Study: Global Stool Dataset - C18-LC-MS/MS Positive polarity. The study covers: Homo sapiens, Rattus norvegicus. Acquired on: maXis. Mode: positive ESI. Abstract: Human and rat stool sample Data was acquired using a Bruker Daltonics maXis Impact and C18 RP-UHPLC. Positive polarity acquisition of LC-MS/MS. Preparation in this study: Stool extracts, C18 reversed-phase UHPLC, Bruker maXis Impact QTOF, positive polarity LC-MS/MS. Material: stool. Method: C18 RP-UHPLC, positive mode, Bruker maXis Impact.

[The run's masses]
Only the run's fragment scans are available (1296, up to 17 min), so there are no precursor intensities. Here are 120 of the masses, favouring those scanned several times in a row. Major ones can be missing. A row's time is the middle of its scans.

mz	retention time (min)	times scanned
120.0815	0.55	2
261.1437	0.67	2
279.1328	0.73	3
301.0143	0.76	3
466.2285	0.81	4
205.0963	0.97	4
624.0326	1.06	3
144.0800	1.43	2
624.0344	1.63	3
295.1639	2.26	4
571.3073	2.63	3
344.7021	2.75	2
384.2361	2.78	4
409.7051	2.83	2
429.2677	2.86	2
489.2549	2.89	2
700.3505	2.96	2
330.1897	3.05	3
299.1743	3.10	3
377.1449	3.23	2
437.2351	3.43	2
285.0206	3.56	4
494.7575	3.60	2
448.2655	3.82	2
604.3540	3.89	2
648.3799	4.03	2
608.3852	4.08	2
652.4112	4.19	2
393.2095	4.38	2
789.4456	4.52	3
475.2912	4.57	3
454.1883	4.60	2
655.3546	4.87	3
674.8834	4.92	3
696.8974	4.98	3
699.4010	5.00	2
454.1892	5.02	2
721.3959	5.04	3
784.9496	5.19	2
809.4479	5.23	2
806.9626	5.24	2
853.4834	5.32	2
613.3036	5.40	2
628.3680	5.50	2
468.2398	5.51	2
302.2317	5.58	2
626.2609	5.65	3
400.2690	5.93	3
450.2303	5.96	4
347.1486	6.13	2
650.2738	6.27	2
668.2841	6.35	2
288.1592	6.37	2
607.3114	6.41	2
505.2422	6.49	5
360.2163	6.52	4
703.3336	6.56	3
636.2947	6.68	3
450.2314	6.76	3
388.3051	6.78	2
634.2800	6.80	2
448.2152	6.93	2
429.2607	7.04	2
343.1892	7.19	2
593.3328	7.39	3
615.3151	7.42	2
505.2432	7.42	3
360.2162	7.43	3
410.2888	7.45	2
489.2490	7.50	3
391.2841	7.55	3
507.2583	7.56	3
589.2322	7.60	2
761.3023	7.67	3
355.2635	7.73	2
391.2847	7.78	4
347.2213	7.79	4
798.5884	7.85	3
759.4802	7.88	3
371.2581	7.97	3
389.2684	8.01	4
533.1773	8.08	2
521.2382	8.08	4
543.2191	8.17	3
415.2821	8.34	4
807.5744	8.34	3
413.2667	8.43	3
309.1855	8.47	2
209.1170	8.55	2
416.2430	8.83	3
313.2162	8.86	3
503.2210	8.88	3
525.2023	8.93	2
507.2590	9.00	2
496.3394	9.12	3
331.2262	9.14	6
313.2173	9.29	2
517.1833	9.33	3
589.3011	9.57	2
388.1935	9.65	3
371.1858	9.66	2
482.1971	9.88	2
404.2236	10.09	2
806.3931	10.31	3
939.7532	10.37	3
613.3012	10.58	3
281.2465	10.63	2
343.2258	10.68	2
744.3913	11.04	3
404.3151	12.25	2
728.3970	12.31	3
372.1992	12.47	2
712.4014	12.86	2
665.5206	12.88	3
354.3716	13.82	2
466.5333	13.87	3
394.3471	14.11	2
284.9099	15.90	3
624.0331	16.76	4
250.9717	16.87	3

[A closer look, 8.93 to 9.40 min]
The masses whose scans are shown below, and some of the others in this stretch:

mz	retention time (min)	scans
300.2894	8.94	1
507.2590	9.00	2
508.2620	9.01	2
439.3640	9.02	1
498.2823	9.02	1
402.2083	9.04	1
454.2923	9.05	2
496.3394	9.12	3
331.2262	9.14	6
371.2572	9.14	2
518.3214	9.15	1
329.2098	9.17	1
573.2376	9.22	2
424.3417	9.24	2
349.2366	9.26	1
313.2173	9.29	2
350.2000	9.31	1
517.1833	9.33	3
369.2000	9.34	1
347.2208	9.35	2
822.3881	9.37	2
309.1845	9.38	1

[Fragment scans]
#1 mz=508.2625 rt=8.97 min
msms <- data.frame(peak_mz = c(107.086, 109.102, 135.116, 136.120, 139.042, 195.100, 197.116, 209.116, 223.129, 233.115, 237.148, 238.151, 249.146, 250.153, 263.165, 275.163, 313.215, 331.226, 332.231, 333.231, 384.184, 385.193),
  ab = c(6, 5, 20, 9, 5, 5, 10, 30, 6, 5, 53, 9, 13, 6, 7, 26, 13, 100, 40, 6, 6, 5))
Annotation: Ion C27H39O9+, likely [M+H]+ of C27H38O9; structure open. The selected precursor is its M+1 isotope peak. Estimated probability 0.75.

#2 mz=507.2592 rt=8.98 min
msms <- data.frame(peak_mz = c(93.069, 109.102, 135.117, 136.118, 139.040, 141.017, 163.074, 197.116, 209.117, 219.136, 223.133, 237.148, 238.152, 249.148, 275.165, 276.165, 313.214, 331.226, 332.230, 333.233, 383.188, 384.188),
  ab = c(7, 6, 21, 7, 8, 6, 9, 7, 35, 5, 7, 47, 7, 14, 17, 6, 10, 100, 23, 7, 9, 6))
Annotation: Ion C27H39O9+, likely [M+H]+ of C27H38O9; structure open. Estimated probability 0.79.

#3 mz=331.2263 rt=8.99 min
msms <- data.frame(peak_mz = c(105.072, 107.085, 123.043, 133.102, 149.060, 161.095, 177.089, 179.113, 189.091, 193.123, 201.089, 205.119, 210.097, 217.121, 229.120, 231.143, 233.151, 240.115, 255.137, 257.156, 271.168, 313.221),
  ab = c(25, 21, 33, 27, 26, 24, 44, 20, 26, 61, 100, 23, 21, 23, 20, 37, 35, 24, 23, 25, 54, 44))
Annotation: Assigned ions: 271.168 C18H23O2+, 201.089 C13H13O2+, 193.123 C12H17O2+. Ion formula C21H31O3+; adduct and structure open. Some main peaks are unassigned, so the spectrum may be mixed.

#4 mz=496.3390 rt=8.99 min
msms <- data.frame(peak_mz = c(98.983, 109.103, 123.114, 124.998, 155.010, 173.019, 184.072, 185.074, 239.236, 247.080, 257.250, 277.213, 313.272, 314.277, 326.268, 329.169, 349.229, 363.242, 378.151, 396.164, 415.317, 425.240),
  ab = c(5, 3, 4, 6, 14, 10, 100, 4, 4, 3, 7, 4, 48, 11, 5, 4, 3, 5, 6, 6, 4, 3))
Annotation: Ion formula C24H51NO7P+; adduct and structure open. Estimated probability 0.99. Likely class: Glycerophospholipids.

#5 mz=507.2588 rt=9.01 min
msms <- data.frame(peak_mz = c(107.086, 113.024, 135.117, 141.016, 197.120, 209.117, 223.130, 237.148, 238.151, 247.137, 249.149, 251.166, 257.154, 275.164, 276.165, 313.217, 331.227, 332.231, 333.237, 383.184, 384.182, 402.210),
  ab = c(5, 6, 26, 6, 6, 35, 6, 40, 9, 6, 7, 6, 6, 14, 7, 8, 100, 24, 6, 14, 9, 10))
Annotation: Assigned ions: 331.227 C21H31O3+, 237.148 C14H21O3+. Ion C27H39O9+, likely [M+H]+ of C27H38O9; structure open. Estimated probability 0.79.

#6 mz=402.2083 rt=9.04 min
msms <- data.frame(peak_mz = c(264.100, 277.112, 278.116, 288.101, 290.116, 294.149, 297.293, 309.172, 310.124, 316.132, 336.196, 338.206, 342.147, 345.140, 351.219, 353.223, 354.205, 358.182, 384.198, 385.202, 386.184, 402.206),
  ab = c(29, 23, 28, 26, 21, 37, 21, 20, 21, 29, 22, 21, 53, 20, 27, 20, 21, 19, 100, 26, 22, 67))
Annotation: Neutral losses: H2O to 384.198, CH4S to 354.205.

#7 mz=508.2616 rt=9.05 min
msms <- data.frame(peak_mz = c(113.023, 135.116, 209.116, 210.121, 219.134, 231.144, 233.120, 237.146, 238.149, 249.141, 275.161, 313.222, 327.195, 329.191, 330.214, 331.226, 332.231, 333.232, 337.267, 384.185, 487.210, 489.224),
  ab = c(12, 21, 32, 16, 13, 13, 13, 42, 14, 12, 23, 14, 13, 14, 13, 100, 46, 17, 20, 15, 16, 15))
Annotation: Best ion formula, uncertain: C27H39O9+. The selected precursor is its M+1 isotope peak.

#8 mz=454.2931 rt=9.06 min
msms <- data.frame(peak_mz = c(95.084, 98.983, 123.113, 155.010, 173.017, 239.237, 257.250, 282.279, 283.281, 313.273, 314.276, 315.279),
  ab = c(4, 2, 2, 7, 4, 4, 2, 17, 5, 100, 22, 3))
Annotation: Fragment formulas: 313.273 C19H37O3+, 282.279 C18H36NO+, 155.010 C3H8O5P+. [M+H]+ of LPE 16:0, C21H44NO7P (rule-based lipid annotation).

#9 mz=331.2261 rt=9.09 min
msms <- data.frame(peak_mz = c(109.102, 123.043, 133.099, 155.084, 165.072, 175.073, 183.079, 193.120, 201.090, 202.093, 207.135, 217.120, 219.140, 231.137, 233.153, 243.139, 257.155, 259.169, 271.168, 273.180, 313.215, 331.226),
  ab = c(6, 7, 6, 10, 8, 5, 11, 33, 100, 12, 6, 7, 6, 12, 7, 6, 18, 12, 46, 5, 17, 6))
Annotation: [M+H]+ of C21H30O3; a weak lead is 11-Hydroxy-THC, CCCCCc1cc(O)c2c(c1)OC(C)(C)C1CCC(CO)=CC21 or something close to it. Estimated probability 0.60.
Chance of each structure for C21H30O3 [M+H]+: 11-Hydroxy-THC, CCCCCc1cc(O)c2c(c1)OC(C)(C)C1CCC(CO)=CC21 35%; 8-Hydroxy-delta-9-THC, CCCCCc1cc(O)c2c(c1)OC(C)(C)C1CC(O)C(C)=CC21 30%; CCCCCc1cc(O)c2c(c1)OC(C)(C)C1CCC3(C)OC3C21 10%; C=C1CCC2C(c3c(O)cc(CCCCC)cc3OC2(C)C)C1O 10%; none of these 15%

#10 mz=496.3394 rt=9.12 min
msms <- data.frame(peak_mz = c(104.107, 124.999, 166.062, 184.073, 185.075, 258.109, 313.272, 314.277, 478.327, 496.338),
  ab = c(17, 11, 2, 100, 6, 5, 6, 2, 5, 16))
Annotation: [M+H]+ of LPC 16:0, C24H50NO7P (rule-based lipid annotation).

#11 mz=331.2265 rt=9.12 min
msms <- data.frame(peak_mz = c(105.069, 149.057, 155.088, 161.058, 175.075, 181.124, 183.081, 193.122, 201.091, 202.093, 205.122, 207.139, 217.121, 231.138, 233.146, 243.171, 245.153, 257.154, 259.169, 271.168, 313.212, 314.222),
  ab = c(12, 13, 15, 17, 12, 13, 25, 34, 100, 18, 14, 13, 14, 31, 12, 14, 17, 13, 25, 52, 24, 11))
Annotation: Ion formula C21H31O3+; adduct and structure open. Estimated probability 0.98.

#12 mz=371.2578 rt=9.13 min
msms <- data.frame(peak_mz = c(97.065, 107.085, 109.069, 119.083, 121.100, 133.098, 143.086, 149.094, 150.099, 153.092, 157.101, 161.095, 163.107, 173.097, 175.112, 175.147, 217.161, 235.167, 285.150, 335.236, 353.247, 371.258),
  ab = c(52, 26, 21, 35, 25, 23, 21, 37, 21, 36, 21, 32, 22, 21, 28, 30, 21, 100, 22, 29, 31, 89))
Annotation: Assigned product ions: 353.247 C24H33O2+, 235.167 C15H23O2+, 161.095 C11H13O+, 97.065 C6H9O+. Ion formula C24H35O3+; adduct and structure open.

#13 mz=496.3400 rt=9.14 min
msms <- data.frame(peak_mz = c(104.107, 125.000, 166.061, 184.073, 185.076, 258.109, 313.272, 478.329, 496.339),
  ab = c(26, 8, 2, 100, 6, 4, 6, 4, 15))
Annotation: Peaks explained: 313.272 C19H37O3+, 184.073 C5H15NO4P+, 125.000 C2H6O4P+, 104.107 C5H14NO+. lysophosphatidylcholine; LPC 16:0; C24H50NO7P; [M+H]+. Branching and the place of the chain on the backbone are not determined.

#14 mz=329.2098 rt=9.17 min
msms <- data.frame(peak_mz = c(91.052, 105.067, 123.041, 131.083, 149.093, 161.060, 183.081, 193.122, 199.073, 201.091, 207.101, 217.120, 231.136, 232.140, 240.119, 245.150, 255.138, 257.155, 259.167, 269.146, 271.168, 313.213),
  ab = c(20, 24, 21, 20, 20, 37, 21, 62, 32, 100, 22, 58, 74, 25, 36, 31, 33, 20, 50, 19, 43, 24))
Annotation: Peaks explained: 231.136 C15H19O2+, 201.091 C13H13O2+, 193.122 C12H17O2+. Best ion formula, uncertain: C21H29O3+.

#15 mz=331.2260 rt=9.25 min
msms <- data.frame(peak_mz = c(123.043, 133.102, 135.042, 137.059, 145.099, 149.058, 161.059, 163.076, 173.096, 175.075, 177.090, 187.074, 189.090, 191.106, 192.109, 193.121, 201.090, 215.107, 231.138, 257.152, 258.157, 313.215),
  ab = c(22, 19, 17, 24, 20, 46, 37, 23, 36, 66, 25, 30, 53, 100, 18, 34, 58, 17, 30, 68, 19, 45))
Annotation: Ion formula C21H31O3+; adduct and structure open. Estimated probability 1.00.

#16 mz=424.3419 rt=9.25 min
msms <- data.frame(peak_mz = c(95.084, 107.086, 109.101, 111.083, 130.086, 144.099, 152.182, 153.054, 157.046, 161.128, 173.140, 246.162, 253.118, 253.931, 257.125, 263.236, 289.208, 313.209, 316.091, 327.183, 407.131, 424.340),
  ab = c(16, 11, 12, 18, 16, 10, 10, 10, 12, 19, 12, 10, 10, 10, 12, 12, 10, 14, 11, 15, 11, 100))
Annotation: Best ion formula, uncertain: C25H46NO4+.

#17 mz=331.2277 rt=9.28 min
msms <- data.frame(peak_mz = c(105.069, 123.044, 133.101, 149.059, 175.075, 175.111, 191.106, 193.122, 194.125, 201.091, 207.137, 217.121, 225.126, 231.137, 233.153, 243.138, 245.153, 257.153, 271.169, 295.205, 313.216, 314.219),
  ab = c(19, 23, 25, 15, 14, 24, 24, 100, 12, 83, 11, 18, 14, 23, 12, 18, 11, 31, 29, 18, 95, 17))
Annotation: Ion formula C21H31O3+; adduct and structure open. Estimated probability 1.00.

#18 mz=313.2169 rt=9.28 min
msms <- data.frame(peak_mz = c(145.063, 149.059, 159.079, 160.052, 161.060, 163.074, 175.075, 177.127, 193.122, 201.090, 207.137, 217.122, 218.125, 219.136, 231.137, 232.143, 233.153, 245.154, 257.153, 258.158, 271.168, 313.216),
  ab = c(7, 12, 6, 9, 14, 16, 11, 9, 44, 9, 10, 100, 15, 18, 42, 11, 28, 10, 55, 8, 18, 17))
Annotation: Assigned product ions: 257.153 C17H21O2+, 217.122 C14H17O2+. Ion formula C21H29O2+; adduct and structure open. Estimated probability 0.95.
Chance of each structure for C21H30O3 [M+H-H2O]+: 11-Hydroxy-THC, CCCCCc1cc(O)c2c(c1)OC(C)(C)C1CCC(CO)=CC21 31%; 7-Hydroxycannabidiol, C=C(C)C1CCC(CO)=CC1c1c(O)cc(CCCCC)cc1O 14%; Cannabielsoin, C=C(C)C1CCC(C)(O)C2Oc3cc(CCCCC)cc(O)c3C12 12%; 6beta-hydroxycannabidiol, C=C(C)C1CC(O)C(C)=CC1c1c(O)cc(CCCCC)cc1O 9%; CCCCCc1cc(O)c2c(c1)OC(C)(CC(O)C=C(C)C)C=C2 6%; none of these 28%

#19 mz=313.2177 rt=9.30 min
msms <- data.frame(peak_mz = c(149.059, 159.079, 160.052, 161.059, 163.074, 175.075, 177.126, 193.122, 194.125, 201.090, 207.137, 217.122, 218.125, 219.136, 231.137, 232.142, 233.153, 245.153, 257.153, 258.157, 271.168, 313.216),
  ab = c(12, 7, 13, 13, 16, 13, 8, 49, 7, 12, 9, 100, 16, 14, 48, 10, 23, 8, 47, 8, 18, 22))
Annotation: Ion formula C21H29O2+; adduct and structure open. Estimated probability 0.95.
Chance of each structure for C21H30O3 [M+H-H2O]+: 11-Hydroxy-THC, CCCCCc1cc(O)c2c(c1)OC(C)(C)C1CCC(CO)=CC21 31%; 7-Hydroxycannabidiol, C=C(C)C1CCC(CO)=CC1c1c(O)cc(CCCCC)cc1O 14%; Cannabielsoin, C=C(C)C1CCC(C)(O)C2Oc3cc(CCCCC)cc(O)c3C12 12%; 6beta-hydroxycannabidiol, C=C(C)C1CC(O)C(C)=CC1c1c(O)cc(CCCCC)cc1O 9%; CCCCCc1cc(O)c2c(c1)OC(C)(CC(O)C=C(C)C)C=C2 6%; none of these 28%

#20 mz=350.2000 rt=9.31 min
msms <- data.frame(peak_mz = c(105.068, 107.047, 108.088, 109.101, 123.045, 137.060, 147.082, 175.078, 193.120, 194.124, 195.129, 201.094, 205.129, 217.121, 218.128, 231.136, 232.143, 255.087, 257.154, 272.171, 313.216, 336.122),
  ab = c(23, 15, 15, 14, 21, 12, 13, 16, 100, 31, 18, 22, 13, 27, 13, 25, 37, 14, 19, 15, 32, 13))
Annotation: By mass alone: 123.045 C7H7O2+, 109.101 C8H13+.

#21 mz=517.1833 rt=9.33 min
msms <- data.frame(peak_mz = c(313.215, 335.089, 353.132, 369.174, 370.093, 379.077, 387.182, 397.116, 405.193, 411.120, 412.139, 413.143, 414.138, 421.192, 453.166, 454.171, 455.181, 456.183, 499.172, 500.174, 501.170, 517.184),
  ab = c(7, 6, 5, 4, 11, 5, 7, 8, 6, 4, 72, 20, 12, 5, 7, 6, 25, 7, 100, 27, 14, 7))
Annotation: Ranked ion formulas (unconfirmed): C26H28ClF2N4O3+ 0.09. Neutral losses: H2O to 499.172.

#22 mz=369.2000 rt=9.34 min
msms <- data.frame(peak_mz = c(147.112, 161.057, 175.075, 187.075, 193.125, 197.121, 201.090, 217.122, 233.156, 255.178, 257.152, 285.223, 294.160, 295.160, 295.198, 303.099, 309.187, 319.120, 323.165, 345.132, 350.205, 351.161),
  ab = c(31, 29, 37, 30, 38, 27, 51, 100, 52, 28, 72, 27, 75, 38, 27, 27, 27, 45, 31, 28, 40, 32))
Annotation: Neutral losses: C2H2O3 to 295.198. By mass alone: 147.112 C6H15N2O2+.

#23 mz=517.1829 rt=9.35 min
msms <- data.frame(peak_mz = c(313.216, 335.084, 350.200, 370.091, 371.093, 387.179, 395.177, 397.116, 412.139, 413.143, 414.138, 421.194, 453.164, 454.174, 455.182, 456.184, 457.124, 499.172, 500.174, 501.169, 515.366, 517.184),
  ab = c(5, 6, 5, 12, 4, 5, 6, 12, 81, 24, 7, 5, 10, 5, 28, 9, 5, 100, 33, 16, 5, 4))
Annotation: Neutral losses: H2O to 499.172, CH2O2 + H2O to 453.164.

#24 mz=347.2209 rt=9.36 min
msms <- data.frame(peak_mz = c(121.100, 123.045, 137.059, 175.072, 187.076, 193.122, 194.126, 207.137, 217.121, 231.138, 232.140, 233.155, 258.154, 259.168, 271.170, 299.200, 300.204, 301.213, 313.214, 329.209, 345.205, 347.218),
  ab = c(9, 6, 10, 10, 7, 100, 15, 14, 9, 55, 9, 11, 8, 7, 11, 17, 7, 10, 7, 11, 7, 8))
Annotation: Assigned ions: 231.138 C15H19O2+, 193.122 C12H17O2+. Ion C21H31O4+, likely [M+H]+ of C21H30O4; structure open. Estimated probability 0.80.
Chance of each structure for C21H30O4 [M+H]+: Cannabitriol, CCCCCc1cc(O)c2c(c1)OC(C)(C)C1=C2C(O)C(C)(O)CC1 15%; Cannabimovone, C=C(C)C1CC(C(C)=O)C(O)C1c1c(O)cc(CCCCC)cc1O 5%; CCCCCc1cc(O)c2c(c1)OC(C)(C)C1CCC(OCO)=CC21 3%; none of these 77%

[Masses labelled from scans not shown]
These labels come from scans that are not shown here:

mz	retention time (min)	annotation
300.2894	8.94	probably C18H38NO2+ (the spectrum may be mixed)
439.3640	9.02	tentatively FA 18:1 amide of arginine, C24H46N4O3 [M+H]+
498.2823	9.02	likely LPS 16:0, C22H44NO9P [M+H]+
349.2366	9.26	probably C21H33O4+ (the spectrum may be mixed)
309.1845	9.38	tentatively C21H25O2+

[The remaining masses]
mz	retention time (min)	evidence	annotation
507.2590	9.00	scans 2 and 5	probably C27H38O9 [M+H]+
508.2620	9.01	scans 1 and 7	perhaps an isotope peak of C27H39O9+
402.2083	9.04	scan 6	unassigned
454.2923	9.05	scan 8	LPE 16:0, C21H44NO7P [M+H]+
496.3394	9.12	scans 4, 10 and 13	LPC 16:0, C24H50NO7P [M+H]+
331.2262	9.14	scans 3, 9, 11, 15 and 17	tentatively 11-Hydroxy-THC or an isomer, C21H30O3 [M+H]+
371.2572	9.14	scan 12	probably C24H35O3+
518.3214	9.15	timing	probably [M+Na]+ of the molecule that gives 496.3394 (LPC 16:0)
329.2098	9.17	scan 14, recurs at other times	tentatively C21H29O3+ (perhaps background, or a peak's tail)
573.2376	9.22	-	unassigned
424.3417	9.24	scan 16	tentatively C25H46NO4+
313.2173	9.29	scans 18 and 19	C21H29O2+
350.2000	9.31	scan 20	unassigned
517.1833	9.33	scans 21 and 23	unassigned
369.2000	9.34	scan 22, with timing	probably [M+Na]+ of the molecule that gives 347.2208 (C21H30O4)
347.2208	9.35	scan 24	probably C21H30O4 [M+H]+
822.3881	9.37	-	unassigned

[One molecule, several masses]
- At 9.12 min, 2 masses probably come from one molecule, LPC 16:0 (C24H50NO7P): 496.3394 [M+H]+ and 518.3214 [M+Na]+.
- At 9.35 min, 2 masses probably come from one molecule, C21H30O4: 347.2208 [M+H]+ and 369.2000 [M+Na]+.